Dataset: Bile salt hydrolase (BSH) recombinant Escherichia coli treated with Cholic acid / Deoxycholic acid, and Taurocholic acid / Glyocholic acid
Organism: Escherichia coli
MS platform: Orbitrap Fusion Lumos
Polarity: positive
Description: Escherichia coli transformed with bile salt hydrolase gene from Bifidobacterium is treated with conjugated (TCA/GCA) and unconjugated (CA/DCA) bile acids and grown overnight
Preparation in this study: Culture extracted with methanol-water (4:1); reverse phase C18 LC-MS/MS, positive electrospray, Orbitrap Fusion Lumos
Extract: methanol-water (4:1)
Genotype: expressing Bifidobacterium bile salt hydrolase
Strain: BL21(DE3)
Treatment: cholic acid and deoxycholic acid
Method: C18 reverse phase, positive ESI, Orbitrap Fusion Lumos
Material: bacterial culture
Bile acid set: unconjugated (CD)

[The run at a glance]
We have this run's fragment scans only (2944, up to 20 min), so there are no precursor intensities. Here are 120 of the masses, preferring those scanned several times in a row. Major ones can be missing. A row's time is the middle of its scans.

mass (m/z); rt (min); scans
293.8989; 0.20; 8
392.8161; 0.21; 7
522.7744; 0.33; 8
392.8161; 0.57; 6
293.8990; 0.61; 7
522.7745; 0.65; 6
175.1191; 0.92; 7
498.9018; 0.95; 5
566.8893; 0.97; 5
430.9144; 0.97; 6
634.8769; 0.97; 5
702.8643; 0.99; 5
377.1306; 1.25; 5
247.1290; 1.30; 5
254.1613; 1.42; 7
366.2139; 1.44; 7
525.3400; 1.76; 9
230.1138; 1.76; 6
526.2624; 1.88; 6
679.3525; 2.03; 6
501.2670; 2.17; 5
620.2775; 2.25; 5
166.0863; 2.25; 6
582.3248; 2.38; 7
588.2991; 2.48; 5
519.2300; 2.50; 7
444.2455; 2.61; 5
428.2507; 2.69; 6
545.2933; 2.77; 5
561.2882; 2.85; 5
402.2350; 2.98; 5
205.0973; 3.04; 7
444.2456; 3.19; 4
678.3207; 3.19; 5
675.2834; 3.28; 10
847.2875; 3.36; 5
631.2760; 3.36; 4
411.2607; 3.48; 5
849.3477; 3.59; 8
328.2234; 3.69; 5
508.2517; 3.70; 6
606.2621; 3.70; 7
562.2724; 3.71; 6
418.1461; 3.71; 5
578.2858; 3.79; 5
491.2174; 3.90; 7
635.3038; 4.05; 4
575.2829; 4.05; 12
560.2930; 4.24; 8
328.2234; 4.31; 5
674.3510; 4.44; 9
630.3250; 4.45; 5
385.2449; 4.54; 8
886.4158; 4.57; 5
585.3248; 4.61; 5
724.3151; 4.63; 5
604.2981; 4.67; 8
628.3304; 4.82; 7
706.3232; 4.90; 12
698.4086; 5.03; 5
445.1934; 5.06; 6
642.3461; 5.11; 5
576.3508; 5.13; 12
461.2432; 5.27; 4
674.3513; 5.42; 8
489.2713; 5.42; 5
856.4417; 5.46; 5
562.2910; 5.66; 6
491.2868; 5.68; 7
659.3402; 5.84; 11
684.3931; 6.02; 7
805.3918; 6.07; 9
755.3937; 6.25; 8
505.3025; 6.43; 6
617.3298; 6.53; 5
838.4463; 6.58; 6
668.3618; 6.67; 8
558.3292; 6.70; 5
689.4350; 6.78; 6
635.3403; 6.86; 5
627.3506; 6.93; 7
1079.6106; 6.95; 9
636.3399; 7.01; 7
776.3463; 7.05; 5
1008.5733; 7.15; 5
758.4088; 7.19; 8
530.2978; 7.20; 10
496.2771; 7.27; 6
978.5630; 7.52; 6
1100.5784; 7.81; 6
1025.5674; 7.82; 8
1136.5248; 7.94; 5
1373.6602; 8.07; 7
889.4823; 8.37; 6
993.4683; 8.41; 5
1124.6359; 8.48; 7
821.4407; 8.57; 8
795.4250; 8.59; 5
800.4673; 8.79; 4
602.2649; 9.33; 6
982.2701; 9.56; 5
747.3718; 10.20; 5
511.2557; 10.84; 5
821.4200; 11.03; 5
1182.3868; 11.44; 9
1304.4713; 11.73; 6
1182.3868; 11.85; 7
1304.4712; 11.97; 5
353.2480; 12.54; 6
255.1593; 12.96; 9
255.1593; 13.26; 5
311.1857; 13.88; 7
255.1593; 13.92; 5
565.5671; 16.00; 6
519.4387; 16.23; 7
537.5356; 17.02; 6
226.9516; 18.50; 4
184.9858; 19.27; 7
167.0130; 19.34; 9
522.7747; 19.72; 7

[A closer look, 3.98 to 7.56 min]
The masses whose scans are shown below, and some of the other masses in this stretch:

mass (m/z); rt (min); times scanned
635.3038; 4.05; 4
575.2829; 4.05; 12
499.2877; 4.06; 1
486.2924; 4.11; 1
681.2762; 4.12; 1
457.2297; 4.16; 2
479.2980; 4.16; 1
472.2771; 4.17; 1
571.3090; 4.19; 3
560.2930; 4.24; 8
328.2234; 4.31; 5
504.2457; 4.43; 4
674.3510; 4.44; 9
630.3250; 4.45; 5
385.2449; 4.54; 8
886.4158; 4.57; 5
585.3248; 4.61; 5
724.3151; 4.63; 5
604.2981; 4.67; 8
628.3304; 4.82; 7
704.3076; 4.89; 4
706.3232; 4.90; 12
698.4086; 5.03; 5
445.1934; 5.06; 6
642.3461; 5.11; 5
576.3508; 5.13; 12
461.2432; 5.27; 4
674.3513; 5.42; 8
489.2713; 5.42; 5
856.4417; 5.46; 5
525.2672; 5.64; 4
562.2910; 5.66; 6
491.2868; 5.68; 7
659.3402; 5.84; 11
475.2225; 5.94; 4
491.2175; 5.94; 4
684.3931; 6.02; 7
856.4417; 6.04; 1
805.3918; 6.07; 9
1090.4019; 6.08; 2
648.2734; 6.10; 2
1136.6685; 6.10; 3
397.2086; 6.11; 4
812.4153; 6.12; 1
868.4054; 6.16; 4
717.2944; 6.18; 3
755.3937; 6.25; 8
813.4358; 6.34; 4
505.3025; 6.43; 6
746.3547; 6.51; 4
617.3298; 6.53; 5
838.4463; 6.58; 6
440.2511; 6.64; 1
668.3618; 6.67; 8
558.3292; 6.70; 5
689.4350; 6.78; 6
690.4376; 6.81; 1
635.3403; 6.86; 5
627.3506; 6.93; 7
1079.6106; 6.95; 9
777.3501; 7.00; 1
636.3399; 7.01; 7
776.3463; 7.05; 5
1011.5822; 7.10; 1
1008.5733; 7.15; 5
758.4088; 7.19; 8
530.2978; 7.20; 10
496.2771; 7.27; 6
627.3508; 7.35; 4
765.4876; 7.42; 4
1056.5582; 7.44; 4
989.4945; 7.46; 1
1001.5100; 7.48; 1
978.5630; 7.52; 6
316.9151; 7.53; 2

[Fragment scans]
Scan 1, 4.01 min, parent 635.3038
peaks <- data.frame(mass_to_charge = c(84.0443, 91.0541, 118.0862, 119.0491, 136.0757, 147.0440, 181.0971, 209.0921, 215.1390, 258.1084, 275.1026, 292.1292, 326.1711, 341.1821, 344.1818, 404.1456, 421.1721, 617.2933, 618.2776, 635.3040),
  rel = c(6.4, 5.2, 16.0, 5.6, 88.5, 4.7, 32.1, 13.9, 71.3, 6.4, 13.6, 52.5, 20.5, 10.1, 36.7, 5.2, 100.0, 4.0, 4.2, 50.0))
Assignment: Ion C29H43N6O10+, likely [M+H]+ of C29H42N6O10; structure open. Likely class: Carboxylic acids and derivatives.
Structure candidates for C29H42N6O10 [M+H]+, most likely first: CC(C)C(NC(=O)C1CCCN1C(=O)C(CCC(=O)O)NC(=O)C(CCC(N)=O)NC(=O)C(N)Cc1ccc(O)cc1)C(=O)O (in silico), p=23%; not listed, p=77%
Annotated peaks: 84.0443 = C4H6NO+; 91.0541 = C7H7+; 118.0862 = C5H12NO2+; 119.0491 = C8H7O+; 136.0757 = C8H10NO+; 147.0440 = C9H7O2+; 181.0971 = C9H13N2O2+; 209.0921 = C10H13N2O3+; 215.1390 = C10H19N2O3+; 258.1084 = C10H16N3O5+; 275.1026 = C14H15N2O4+; 292.1292 = C14H18N3O4+; 326.1711 = C15H24N3O5+; 341.1821 = C15H25N4O5+; 344.1818 = C15H26N3O6+; 404.1456 = C19H22N3O7+; 421.1721 = C19H25N4O7+; 617.2933 = C29H41N6O9+; 618.2776 = C29H40N5O10+; 635.3040 = precursor

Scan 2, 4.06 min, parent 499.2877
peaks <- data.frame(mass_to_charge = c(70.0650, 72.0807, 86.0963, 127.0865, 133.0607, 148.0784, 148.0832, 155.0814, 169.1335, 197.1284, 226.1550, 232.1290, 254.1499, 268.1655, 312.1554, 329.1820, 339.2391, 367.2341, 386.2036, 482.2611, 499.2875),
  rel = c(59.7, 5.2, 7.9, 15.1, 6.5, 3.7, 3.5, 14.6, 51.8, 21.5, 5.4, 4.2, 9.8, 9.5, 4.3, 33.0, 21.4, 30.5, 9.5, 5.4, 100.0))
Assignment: Ion C22H39N6O7+, likely [M+H]+ of C22H38N6O7; structure open. Likely class: Polypeptides.
Annotated peaks: 70.0650 = C4H8N+; 72.0807 = C4H10N+; 86.0963 = C5H12N+; 127.0865 = C6H11N2O+; 133.0607 = C4H9N2O3+; 155.0814 = C7H11N2O2+; 169.1335 = C9H17N2O+; 197.1284 = C10H17N2O2+; 226.1550 = C11H20N3O2+; 232.1290 = C9H18N3O4+; 254.1499 = C12H20N3O3+; 268.1655 = C13H22N3O3+; 312.1554 = C14H22N3O5+; 329.1820 = C14H25N4O5+; 339.2391 = C17H31N4O3+; 367.2341 = C18H31N4O4+; 386.2036 = C16H28N5O6+; 482.2611 = C22H36N5O7+; 499.2875 = precursor

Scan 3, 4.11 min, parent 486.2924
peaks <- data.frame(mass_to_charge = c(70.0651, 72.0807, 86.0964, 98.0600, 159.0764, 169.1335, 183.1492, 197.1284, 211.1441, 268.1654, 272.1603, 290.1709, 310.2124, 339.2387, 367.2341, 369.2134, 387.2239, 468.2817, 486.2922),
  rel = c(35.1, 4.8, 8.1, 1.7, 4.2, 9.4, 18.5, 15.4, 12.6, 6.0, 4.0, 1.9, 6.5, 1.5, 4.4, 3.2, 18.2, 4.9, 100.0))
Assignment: Ion C22H40N5O7+, likely [M+H]+ of C22H39N5O7; structure open. Likely class: Polypeptides.
Structure candidates for C22H39N5O7 [M+H]+, most likely first: CC(C)CC(NC(=O)C1CCCN1C(=O)C(N)C(C)C)C(=O)NCC(=O)NC(C(=O)O)C(C)O (in silico), p=12%; not listed, p=88%
Annotated peaks: 70.0651 = C4H8N+; 72.0807 = C4H10N+; 86.0964 = C5H12N+; 98.0600 = C5H8NO+; 159.0764 = C6H11N2O3+; 169.1335 = C9H17N2O+; 183.1492 = C10H19N2O+; 197.1284 = C10H17N2O2+; 211.1441 = C11H19N2O2+; 268.1654 = C13H22N3O3+; 272.1603 = C12H22N3O4+; 290.1709 = C12H24N3O5+; 310.2124 = C16H28N3O3+; 339.2387 = C17H31N4O3+; 367.2341 = C18H31N4O4+; 369.2134 = C17H29N4O5+; 387.2239 = C17H31N4O6+; 468.2817 = C22H38N5O6+; 486.2922 = precursor

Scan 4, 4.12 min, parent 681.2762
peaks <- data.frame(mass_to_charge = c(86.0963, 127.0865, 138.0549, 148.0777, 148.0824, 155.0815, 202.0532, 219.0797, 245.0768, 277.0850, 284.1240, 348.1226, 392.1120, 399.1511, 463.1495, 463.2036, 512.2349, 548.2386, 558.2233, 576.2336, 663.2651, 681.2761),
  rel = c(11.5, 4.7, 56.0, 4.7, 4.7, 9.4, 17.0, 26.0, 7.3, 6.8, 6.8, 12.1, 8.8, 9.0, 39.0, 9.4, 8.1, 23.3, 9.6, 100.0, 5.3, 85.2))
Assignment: Formula only (level 4): C33H35F3N8O5, [M+H]+.
Annotated peaks: 86.0963 = C5H12N+; 127.0865 = C6H11N2O+; 138.0549 = C7H8NO2+; 155.0815 = C7H11N2O2+; 663.2651 = C33H34F3N8O4+; 681.2761 = precursor

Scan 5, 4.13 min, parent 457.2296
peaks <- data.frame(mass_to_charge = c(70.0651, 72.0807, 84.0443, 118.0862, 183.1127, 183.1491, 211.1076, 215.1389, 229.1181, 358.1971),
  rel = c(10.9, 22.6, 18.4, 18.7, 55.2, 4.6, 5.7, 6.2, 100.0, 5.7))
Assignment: Ion formula C20H33N4O8+; adduct and structure open.
Annotated peaks: 70.0651 = C4H8N+; 72.0807 = C4H10N+; 84.0443 = C4H6NO+; 118.0862 = C5H12NO2+; 183.1127 = C9H15N2O2+; 183.1491 = C10H19N2O+; 211.1076 = C10H15N2O3+; 215.1389 = C10H19N2O3+; 229.1181 = C10H17N2O4+; 358.1971 = C16H28N3O6+

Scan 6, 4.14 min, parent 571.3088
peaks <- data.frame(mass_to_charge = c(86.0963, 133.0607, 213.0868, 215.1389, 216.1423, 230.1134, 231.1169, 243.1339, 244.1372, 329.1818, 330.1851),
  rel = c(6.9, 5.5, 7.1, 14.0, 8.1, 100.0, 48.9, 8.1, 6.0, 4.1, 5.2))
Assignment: Ion C25H43N6O9+, likely [M+H]+ of C25H42N6O9; structure open. Likely class: Polypeptides.
Structure candidates for C25H42N6O9 [M+H]+, most likely first: CCC(C)C(NC(=O)C(N)CCC(=O)O)C(=O)NC(C(=O)N1CCCC1C(=O)NC(CC(N)=O)C(=O)O)C(C)C, p=49%; not listed, p=51%
Annotated peaks: 86.0963 = C5H12N+; 133.0607 = C4H9N2O3+; 213.0868 = C9H13N2O4+; 215.1389 = C10H19N2O3+; 230.1134 = C9H16N3O4+; 243.1339 = C11H19N2O4+; 329.1818 = C14H25N4O5+

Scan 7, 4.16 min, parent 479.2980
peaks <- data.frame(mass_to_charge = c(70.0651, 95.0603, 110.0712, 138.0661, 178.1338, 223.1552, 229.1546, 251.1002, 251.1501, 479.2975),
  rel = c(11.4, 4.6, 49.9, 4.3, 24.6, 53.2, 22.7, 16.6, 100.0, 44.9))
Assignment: Ion formula C23H39N6O5+; adduct and structure open.
Annotated peaks: 70.0651 = C4H8N+; 95.0603 = C5H7N2+; 110.0712 = C5H8N3+; 138.0661 = C6H8N3O+; 178.1338 = C10H16N3+; 223.1552 = C11H19N4O+; 229.1546 = C11H21N2O3+; 251.1002 = C10H13N5O3+•; 251.1501 = C12H19N4O2+; 479.2975 = precursor

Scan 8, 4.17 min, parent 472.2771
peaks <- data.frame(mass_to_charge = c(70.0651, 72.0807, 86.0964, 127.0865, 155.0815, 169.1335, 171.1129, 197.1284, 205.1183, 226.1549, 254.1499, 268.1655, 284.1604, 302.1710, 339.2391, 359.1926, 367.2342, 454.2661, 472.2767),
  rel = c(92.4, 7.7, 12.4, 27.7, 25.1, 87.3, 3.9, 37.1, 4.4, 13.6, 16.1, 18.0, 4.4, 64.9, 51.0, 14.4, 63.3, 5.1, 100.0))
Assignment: Ion C21H38N5O7+, likely [M+H]+ of C21H37N5O7; structure open. Likely class: Polypeptides.
Structure candidates for C21H37N5O7 [M+H]+, most likely first: CC(C)CC(N)C(=O)NCC(=O)N1CCCC1C(=O)NC(C(=O)NC(CO)C(=O)O)C(C)C (in silico), p=5%; CCC(C)C(N)C(=O)NCC(=O)N1CCCC1C(=O)NC(C(=O)NC(CO)C(=O)O)C(C)C (in silico), p=5%; not listed, p=90%
Annotated peaks: 70.0651 = C4H8N+; 72.0807 = C4H10N+; 86.0964 = C5H12N+; 127.0865 = C6H11N2O+; 155.0815 = C7H11N2O2+; 169.1335 = C9H17N2O+; 171.1129 = C8H15N2O2+; 197.1284 = C10H17N2O2+; 205.1183 = C8H17N2O4+; 226.1549 = C11H20N3O2+; 254.1499 = C12H20N3O3+; 268.1655 = C13H22N3O3+; 284.1604 = C13H22N3O4+; 302.1710 = C13H24N3O5+; 339.2391 = C17H31N4O3+; 359.1926 = C15H27N4O6+; 367.2342 = C18H31N4O4+; 454.2661 = C21H36N5O6+; 472.2767 = precursor

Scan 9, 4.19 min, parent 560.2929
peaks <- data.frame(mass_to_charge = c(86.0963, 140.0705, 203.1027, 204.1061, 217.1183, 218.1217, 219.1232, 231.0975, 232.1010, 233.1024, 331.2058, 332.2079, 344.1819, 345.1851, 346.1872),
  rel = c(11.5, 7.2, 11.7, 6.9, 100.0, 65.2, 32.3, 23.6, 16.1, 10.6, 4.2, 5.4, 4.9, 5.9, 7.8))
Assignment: Ion C24H42N5O10+, likely [M+H]+ of C24H41N5O10; structure open. Likely class: Polypeptides.
Structure candidates for C24H41N5O10 [M+H]+, most likely first: CCC(C)C(NC(=O)C(CCC(=O)O)NC(=O)C(N)C(C)O)C(=O)N1CCCC1C(=O)NC(C(=O)O)C(C)O (in silico), p=12%; CC(C)CC(NC(=O)C(CCC(=O)O)NC(=O)C(N)C(C)O)C(=O)N1CCCC1C(=O)NC(C(=O)O)C(C)O (in silico), p=7%; not listed, p=81%
Annotated peaks: 86.0963 = C5H12N+; 140.0705 = C7H10NO2+; 203.1027 = C8H15N2O4+; 217.1183 = C9H17N2O4+; 231.0975 = C9H15N2O5+; 332.2079 = C17H26N5O2+; 344.1819 = C15H26N3O6+

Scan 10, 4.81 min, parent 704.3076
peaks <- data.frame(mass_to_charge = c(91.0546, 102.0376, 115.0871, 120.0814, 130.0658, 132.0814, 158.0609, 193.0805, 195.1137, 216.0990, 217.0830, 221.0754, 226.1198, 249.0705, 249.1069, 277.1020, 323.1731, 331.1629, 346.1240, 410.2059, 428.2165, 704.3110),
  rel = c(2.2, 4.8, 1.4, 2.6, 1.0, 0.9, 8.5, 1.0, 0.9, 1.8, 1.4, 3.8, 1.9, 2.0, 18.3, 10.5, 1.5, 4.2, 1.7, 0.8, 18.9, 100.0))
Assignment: Low-mass fragments fit 91.0546 C7H7+.

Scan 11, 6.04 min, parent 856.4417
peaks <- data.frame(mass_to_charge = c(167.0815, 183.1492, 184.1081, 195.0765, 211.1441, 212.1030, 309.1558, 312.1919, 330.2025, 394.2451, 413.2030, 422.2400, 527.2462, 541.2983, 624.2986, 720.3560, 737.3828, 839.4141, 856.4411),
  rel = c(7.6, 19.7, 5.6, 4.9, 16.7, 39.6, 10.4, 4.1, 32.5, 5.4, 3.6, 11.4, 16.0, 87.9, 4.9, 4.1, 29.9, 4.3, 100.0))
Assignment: Ion C37H62N9O14+, likely [M+H]+ of C37H61N9O14; structure open.
Annotated peaks: 167.0815 = C8H11N2O2+; 183.1492 = C10H19N2O+; 184.1081 = C8H14N3O2+; 195.0765 = C9H11N2O3+; 211.1441 = C11H19N2O2+; 212.1030 = C9H14N3O3+; 309.1558 = C14H21N4O4+; 312.1919 = C15H26N3O4+; 527.2462 = C22H35N6O9+; 541.2983 = C24H41N6O8+; 720.3560 = C33H50N7O11+; 737.3828 = C33H53N8O11+; 839.4141 = C37H59N8O14+; 856.4411 = precursor

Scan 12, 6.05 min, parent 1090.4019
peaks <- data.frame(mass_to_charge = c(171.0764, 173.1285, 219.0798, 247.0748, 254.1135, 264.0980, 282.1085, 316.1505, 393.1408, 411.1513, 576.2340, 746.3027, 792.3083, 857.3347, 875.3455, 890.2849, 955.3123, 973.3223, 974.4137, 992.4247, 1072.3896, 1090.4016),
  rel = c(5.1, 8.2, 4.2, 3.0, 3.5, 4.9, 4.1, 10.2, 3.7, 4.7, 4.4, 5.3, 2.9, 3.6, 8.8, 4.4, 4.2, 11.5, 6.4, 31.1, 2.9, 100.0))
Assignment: Mass differences fit H3PO4 to 992.4247. Low-mass fragments fit 173.1285 C8H17N2O2+, 171.0764 C7H11N2O3+.

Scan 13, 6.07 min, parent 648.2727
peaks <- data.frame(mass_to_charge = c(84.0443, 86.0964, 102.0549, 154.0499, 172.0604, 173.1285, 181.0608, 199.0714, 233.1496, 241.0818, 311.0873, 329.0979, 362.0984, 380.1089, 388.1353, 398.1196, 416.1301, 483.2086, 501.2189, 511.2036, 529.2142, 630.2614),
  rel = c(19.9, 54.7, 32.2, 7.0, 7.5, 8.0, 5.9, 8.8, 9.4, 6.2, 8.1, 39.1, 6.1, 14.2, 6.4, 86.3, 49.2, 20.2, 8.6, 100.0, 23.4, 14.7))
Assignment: Ion C26H42N5O14+, likely [M+H]+ of C26H41N5O14; structure open.
Annotated peaks: 84.0443 = C4H6NO+; 86.0964 = C5H12N+; 102.0549 = C4H8NO2+; 154.0499 = C7H8NO3+; 172.0604 = C7H10NO4+; 173.1285 = C8H17N2O2+; 181.0608 = C8H9N2O3+; 199.0714 = C8H11N2O4+; 233.1496 = C10H21N2O4+; 241.0818 = C10H13N2O5+; 311.0873 = C13H15N2O7+; 329.0979 = C13H17N2O8+; 380.1089 = C16H18N3O8+; 388.1353 = C15H22N3O9+; 398.1196 = C16H20N3O9+; 416.1301 = C16H22N3O10+; 483.2086 = C21H31N4O9+; 501.2189 = C21H33N4O10+; 511.2036 = C22H31N4O10+; 529.2142 = C22H33N4O11+; 630.2614 = C26H40N5O13+

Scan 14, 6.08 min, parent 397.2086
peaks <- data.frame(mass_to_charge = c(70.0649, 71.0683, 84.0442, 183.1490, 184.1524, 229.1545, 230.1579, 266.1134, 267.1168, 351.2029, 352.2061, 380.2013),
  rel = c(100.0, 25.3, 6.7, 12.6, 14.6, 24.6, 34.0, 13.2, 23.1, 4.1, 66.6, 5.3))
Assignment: Ion C18H29N4O6+, likely [M+H]+ of C18H28N4O6; structure open.

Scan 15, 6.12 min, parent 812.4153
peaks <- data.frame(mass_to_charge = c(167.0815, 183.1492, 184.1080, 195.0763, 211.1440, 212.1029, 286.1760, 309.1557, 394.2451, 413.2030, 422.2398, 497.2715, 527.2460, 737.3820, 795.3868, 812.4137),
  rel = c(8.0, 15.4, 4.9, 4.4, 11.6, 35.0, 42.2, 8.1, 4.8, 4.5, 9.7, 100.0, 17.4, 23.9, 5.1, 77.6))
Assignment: Ion C35H58N9O13+, likely [M+H]+ of C35H57N9O13; structure open.
Annotated peaks: 167.0815 = C8H11N2O2+; 183.1492 = C10H19N2O+; 184.1080 = C8H14N3O2+; 195.0763 = C9H11N2O3+; 211.1440 = C11H19N2O2+; 212.1029 = C9H14N3O3+; 286.1760 = C13H24N3O4+; 309.1557 = C14H21N4O4+; 527.2460 = C22H35N6O9+; 737.3820 = C33H53N8O11+; 795.3868 = C35H55N8O13+; 812.4137 = precursor

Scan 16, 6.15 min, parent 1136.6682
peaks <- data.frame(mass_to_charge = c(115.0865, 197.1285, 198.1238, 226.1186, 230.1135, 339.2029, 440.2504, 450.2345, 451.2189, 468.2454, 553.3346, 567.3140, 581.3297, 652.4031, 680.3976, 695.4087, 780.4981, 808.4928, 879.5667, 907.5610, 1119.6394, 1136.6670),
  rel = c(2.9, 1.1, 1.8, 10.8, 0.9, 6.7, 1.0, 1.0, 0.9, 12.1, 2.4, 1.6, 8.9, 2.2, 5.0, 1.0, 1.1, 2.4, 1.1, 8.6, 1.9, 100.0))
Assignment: Mass differences fit NH3 to 1119.6394. Low-mass fragments fit 115.0865 C5H11N2O+.

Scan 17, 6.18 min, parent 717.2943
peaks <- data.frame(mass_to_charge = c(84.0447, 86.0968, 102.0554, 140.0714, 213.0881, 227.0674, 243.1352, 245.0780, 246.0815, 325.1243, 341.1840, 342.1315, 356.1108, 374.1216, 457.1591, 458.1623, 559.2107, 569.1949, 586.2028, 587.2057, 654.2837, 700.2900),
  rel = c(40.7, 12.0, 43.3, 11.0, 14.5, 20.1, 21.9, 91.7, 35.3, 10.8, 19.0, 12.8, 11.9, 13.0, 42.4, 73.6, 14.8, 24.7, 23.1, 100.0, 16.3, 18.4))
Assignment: Ion C29H45N6O15+, likely [M+H]+ of C29H44N6O15; structure open. This scan alone may not settle the call.
Annotated peaks: 84.0447 = C4H6NO+; 86.0968 = C5H12N+; 102.0554 = C4H8NO2+; 140.0714 = C7H10NO2+; 213.0881 = C10H9N6+; 227.0674 = C10H7N6O+; 243.1352 = C12H15N6+; 245.0780 = C10H9N6O2+; 374.1216 = C17H18N4O6+•; 458.1623 = C15H28N3O13+; 559.2107 = C22H33N5O12+•; 569.1949 = C20H33N4O15+; 586.2028 = C28H32N3O11+; 587.2057 = C23H33N5O13+•; 700.2900 = C29H44N6O14+•

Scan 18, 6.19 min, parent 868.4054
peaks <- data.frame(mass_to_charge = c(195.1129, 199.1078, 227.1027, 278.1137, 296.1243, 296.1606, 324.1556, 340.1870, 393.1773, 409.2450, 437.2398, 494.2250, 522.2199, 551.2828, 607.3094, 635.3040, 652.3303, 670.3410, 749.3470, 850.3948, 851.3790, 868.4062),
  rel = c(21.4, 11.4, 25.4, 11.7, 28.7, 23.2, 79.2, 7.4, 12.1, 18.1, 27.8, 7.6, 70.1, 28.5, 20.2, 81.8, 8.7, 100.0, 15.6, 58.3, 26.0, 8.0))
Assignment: Best ion formula, uncertain: C37H58N9O15+.
Annotated peaks: 195.1129 = C10H15N2O2+; 199.1078 = C9H15N2O3+; 227.1027 = C10H15N2O4+; 522.2199 = C23H32N5O9+; 551.2828 = C25H39N6O8+; 749.3470 = C33H49N8O12+; 850.3948 = C37H56N9O14+; 851.3790 = C37H55N8O15+; 868.4062 = precursor

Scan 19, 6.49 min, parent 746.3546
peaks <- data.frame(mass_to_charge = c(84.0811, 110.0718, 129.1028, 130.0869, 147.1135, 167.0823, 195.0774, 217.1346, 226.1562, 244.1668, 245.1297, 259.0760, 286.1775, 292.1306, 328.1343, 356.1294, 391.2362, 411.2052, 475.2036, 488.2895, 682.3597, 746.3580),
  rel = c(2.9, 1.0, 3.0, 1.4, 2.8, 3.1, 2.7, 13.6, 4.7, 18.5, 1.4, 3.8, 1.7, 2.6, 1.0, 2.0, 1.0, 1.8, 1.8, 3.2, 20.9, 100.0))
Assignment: Ion C35H52N7O9S+, likely [M+H]+ of C35H51N7O9S; structure open.
Annotated peaks: 84.0811 = C5H10N+; 110.0718 = C5H8N3+; 129.1028 = C6H13N2O+; 130.0869 = C6H12NO2+; 147.1135 = C6H15N2O2+; 167.0823 = C8H11N2O2+; 286.1775 = C14H20N7+; 292.1306 = C15H14N7+; 356.1294 = C16H18N7OS+; 475.2036 = C28H31N2O3S+; 746.3580 = precursor

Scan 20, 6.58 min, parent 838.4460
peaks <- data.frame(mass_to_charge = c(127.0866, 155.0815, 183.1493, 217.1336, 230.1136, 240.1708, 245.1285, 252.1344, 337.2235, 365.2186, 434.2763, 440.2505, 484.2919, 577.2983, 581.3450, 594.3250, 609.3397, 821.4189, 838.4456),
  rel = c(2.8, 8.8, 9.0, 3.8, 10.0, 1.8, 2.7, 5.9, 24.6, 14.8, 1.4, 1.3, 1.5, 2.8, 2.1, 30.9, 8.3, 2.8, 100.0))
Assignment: [M+H]+ of C41H59N9O10; a weak lead is CCC(C)C(NC(=O)C1CCCN1C(=O)CNC(=O)C1CCCN1C(=O)C(Cc1ccccc1)NC(=O)C1CCCN1)C(=O)N1CCCC1C(=O)NC(CC(N)=O)C(=O)O or something close to it. Likely class: Peptidomimetics.
Annotated peaks: 127.0866 = C6H11N2O+; 155.0815 = C7H11N2O2+; 183.1493 = C10H19N2O+; 217.1336 = C13H17N2O+; 230.1136 = C9H16N3O4+; 240.1708 = C12H22N3O2+; 245.1285 = C14H17N2O2+; 252.1344 = C12H18N3O3+; 337.2235 = C17H29N4O3+; 577.2983 = C27H41N6O8+; 581.3450 = C31H45N6O5+; 594.3250 = C27H44N7O8+; 609.3397 = C32H45N6O6+; 821.4189 = C41H57N8O10+; 838.4456 = precursor

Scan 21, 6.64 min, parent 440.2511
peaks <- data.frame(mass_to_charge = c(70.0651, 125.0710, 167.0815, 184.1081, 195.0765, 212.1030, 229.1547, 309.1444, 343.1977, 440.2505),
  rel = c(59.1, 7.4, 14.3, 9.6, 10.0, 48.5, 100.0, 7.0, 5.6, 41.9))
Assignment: Best ion formula, uncertain: C20H34N5O6+. This spectrum alone may not be enough to confirm it.
Structure candidates for C20H33N5O6 [M+H]+, most likely first: CC(C)C(NC(=O)C1CCCN1)C(=O)N1CCCC1C(=O)NC(CCC(N)=O)C(=O)O (in silico), p=8%; CC(C)C(N)C(=O)N1CCCC1C(=O)N1CCCC1C(=O)NC(CCC(N)=O)C(=O)O (in silico), p=3%; not listed, p=89%
Annotated peaks: 70.0651 = C4H8N+; 125.0710 = C6H9N2O+; 167.0815 = C8H11N2O2+; 184.1081 = C8H14N3O2+; 195.0765 = C9H11N2O3+; 212.1030 = C9H14N3O3+; 229.1547 = C11H21N2O3+; 309.1444 = C15H21N2O5+; 343.1977 = C15H27N4O5+; 440.2505 = precursor

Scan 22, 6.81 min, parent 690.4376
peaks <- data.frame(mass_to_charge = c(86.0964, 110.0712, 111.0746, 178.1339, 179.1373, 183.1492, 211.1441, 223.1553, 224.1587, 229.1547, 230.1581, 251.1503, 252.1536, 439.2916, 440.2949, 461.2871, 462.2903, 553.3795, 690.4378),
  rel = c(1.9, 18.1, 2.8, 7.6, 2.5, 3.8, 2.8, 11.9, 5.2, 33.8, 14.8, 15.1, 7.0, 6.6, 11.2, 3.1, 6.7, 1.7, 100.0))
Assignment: [M+H]+ of C34H56N8O7; a weak lead is CC(C)CC(N)C(=O)NC(Cc1cnc[nH]1)C(=O)NC(CC(C)C)C(=O)N1CCCC1C(=O)NC(CC(C)C)C(=O)N1CCCC1C(=O)O or something close to it. Likely class: Polypeptides. What was isolated is the M+1 isotope of that ion.

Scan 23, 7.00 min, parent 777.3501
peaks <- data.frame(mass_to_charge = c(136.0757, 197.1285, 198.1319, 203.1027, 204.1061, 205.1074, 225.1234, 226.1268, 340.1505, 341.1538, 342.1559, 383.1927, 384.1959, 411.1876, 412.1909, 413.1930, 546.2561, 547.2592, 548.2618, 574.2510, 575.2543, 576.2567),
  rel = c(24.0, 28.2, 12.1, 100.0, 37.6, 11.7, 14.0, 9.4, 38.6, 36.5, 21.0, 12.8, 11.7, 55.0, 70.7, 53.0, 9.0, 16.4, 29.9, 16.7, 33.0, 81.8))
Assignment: Ion C35H50N7O13+, likely [M+H]+ of C35H49N7O13; structure open. What was isolated is the M+1 isotope of that ion.

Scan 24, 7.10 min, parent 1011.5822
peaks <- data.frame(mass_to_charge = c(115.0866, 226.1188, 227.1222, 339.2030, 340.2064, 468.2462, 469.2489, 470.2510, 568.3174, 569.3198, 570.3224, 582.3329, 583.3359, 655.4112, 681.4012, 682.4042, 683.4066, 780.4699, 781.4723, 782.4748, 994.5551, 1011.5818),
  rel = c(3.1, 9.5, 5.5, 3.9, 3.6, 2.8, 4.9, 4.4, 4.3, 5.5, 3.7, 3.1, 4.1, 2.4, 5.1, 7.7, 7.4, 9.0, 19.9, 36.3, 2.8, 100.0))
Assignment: Low-mass fragments fit 115.0866 C5H11N2O+.

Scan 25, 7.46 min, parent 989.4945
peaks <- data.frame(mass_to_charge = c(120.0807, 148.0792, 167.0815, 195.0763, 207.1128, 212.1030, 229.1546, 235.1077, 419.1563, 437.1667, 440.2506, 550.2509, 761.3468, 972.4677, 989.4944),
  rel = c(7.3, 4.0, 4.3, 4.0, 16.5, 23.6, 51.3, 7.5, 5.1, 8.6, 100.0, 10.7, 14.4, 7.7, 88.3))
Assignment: Ion C45H69N10O15+, likely [M+H]+ of C45H68N10O15; structure open.
Annotated peaks: 120.0807 = C8H10N+; 167.0815 = C8H11N2O2+; 195.0763 = C9H11N2O3+; 207.1128 = C11H15N2O2+; 212.1030 = C9H14N3O3+; 229.1546 = C11H21N2O3+; 235.1077 = C12H15N2O3+; 972.4677 = C45H66N9O15+; 989.4944 = precursor

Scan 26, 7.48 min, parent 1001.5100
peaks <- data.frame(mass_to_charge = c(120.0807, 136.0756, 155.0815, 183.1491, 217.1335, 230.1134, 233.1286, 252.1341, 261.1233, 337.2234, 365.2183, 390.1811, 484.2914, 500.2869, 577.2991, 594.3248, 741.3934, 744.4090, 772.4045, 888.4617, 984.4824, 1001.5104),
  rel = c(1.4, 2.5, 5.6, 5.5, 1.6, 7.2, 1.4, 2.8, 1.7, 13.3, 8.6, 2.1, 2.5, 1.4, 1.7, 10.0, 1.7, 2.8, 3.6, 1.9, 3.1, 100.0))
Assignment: [M+H]+ of C50H68N10O12; a weak lead is CCC(C)C(NC(=O)C1CCCN1C(=O)CNC(=O)C1CCCN1C(=O)C(Cc1ccccc1)NC(=O)C1CCCN1C(=O)C(N)Cc1ccc(O)cc1)C(=O)N1CCCC1C(=O)NC(CC(N)=O)C(=O)O or something close to it.
Structure candidates for C50H68N10O12 [M+H]+, most likely first: CCC(C)C(NC(=O)C1CCCN1C(=O)CNC(=O)C1CCCN1C(=O)C(Cc1ccccc1)NC(=O)C1CCCN1C(=O)C(N)Cc1ccc(O)cc1)C(=O)N1CCCC1C(=O)NC(CC(N)=O)C(=O)O, p=38%; not listed, p=62%
Annotated peaks: 120.0807 = C8H10N+; 136.0756 = C8H10NO+; 155.0815 = C7H11N2O2+; 183.1491 = C10H19N2O+; 217.1335 = C13H17N2O+; 230.1134 = C9H16N3O4+; 233.1286 = C13H17N2O2+; 252.1341 = C12H18N3O3+; 261.1233 = C14H17N2O3+; 337.2234 = C17H29N4O3+; 390.1811 = C23H24N3O3+; 594.3248 = C27H44N7O8+; 984.4824 = C50H66N9O12+; 1001.5104 = precursor

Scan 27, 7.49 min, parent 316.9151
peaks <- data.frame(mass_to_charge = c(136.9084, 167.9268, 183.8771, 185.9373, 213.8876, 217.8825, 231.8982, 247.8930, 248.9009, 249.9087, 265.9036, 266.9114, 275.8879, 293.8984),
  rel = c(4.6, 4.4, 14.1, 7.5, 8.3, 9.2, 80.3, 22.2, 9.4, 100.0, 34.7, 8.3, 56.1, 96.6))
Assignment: Reads as inorganic or metal-containing ion.

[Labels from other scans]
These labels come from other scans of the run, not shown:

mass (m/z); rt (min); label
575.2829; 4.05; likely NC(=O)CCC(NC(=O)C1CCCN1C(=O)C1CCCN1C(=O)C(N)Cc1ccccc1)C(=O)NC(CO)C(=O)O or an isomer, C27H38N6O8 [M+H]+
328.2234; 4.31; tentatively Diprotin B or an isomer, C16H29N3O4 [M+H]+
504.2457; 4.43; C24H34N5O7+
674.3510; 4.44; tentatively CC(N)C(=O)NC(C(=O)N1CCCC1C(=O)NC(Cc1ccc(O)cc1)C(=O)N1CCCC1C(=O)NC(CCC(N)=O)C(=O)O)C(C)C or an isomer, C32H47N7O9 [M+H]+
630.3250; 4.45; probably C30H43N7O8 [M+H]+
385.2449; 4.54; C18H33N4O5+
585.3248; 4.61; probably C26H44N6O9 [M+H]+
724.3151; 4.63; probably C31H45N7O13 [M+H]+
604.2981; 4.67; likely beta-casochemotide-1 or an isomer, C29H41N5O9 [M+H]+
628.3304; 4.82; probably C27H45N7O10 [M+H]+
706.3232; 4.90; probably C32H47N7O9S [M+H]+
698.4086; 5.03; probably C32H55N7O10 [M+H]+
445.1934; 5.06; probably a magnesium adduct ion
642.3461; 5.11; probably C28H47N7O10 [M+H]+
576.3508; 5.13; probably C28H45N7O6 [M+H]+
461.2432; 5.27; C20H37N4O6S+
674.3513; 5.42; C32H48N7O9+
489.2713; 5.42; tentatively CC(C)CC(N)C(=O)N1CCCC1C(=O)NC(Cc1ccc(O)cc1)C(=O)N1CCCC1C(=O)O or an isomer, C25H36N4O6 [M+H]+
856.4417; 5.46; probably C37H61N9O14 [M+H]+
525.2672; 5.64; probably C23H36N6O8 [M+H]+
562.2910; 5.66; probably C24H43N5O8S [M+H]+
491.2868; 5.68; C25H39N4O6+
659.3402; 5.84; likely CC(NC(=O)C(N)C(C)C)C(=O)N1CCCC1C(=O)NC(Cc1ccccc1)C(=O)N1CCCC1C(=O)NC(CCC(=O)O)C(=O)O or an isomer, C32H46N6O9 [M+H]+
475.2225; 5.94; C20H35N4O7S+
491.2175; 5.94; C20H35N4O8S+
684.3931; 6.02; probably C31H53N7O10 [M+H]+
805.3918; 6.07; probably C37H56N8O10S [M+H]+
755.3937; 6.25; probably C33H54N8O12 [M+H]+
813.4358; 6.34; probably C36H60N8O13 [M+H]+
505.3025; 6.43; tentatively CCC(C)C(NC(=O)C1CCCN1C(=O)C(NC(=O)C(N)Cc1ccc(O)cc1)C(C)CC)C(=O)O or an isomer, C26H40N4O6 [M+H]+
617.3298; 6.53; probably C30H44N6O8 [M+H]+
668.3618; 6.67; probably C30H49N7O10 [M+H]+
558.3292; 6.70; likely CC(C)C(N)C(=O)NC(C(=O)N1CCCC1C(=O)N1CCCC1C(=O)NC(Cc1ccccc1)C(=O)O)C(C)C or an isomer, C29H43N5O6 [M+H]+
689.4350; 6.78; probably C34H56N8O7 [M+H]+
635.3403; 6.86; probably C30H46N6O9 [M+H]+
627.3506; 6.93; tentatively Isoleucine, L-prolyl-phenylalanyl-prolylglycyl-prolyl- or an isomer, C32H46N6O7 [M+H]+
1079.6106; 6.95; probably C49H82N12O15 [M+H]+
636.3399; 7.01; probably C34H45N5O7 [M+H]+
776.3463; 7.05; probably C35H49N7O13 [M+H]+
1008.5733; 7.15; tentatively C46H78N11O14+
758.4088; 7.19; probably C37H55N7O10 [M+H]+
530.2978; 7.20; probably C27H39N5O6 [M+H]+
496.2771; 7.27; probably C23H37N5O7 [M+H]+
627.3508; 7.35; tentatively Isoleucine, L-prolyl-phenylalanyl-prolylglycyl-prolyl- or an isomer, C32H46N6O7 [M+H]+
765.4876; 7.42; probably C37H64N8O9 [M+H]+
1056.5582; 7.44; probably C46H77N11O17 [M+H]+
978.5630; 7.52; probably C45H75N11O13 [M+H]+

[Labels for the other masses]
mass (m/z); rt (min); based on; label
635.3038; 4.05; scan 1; probably C29H42N6O10 [M+H]+
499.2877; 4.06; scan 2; probably C22H38N6O7 [M+H]+
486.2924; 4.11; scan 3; probably C22H39N5O7 [M+H]+
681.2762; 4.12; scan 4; probably C33H35F3N8O5 [M+H]+
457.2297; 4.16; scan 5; C20H33N4O8+
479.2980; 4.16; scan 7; C23H39N6O5+
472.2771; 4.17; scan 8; probably C21H37N5O7 [M+H]+
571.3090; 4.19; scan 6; probably C25H42N6O9 [M+H]+
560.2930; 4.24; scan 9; probably C24H41N5O10 [M+H]+
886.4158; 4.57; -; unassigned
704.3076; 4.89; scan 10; unassigned
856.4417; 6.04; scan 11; probably C37H61N9O14 [M+H]+
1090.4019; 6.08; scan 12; unassigned
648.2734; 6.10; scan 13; probably C26H41N5O14 [M+H]+
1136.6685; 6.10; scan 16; unassigned
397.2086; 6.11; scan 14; probably C18H28N4O6 [M+H]+
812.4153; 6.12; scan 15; probably C35H57N9O13 [M+H]+
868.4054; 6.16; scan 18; tentatively C37H58N9O15+
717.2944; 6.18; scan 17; probably C29H44N6O15 [M+H]+
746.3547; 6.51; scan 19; probably C35H51N7O9S [M+H]+
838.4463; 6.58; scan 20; tentatively CCC(C)C(NC(=O)C1CCCN1C(=O)CNC(=O)C1CCCN1C(=O)C(Cc1ccccc1)NC(=O)C1CCCN1)C(=O)N1CCCC1C(=O)NC(CC(N)=O)C(=O)O or an isomer, C41H59N9O10 [M+H]+
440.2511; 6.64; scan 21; tentatively C20H34N5O6+
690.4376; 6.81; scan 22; perhaps an isotope peak of C34H57N8O7+
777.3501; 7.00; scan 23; perhaps an isotope peak of C35H50N7O13+
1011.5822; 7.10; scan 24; unassigned
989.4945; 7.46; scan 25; probably C45H68N10O15 [M+H]+
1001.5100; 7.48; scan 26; tentatively CCC(C)C(NC(=O)C1CCCN1C(=O)CNC(=O)C1CCCN1C(=O)C(Cc1ccccc1)NC(=O)C1CCCN1C(=O)C(N)Cc1ccc(O)cc1)C(=O)N1CCCC1C(=O)NC(CC(N)=O)C(=O)O or an isomer, C50H68N10O12 [M+H]+
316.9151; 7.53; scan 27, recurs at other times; probably an inorganic or metal-containing ion (perhaps background, or a peak's tail)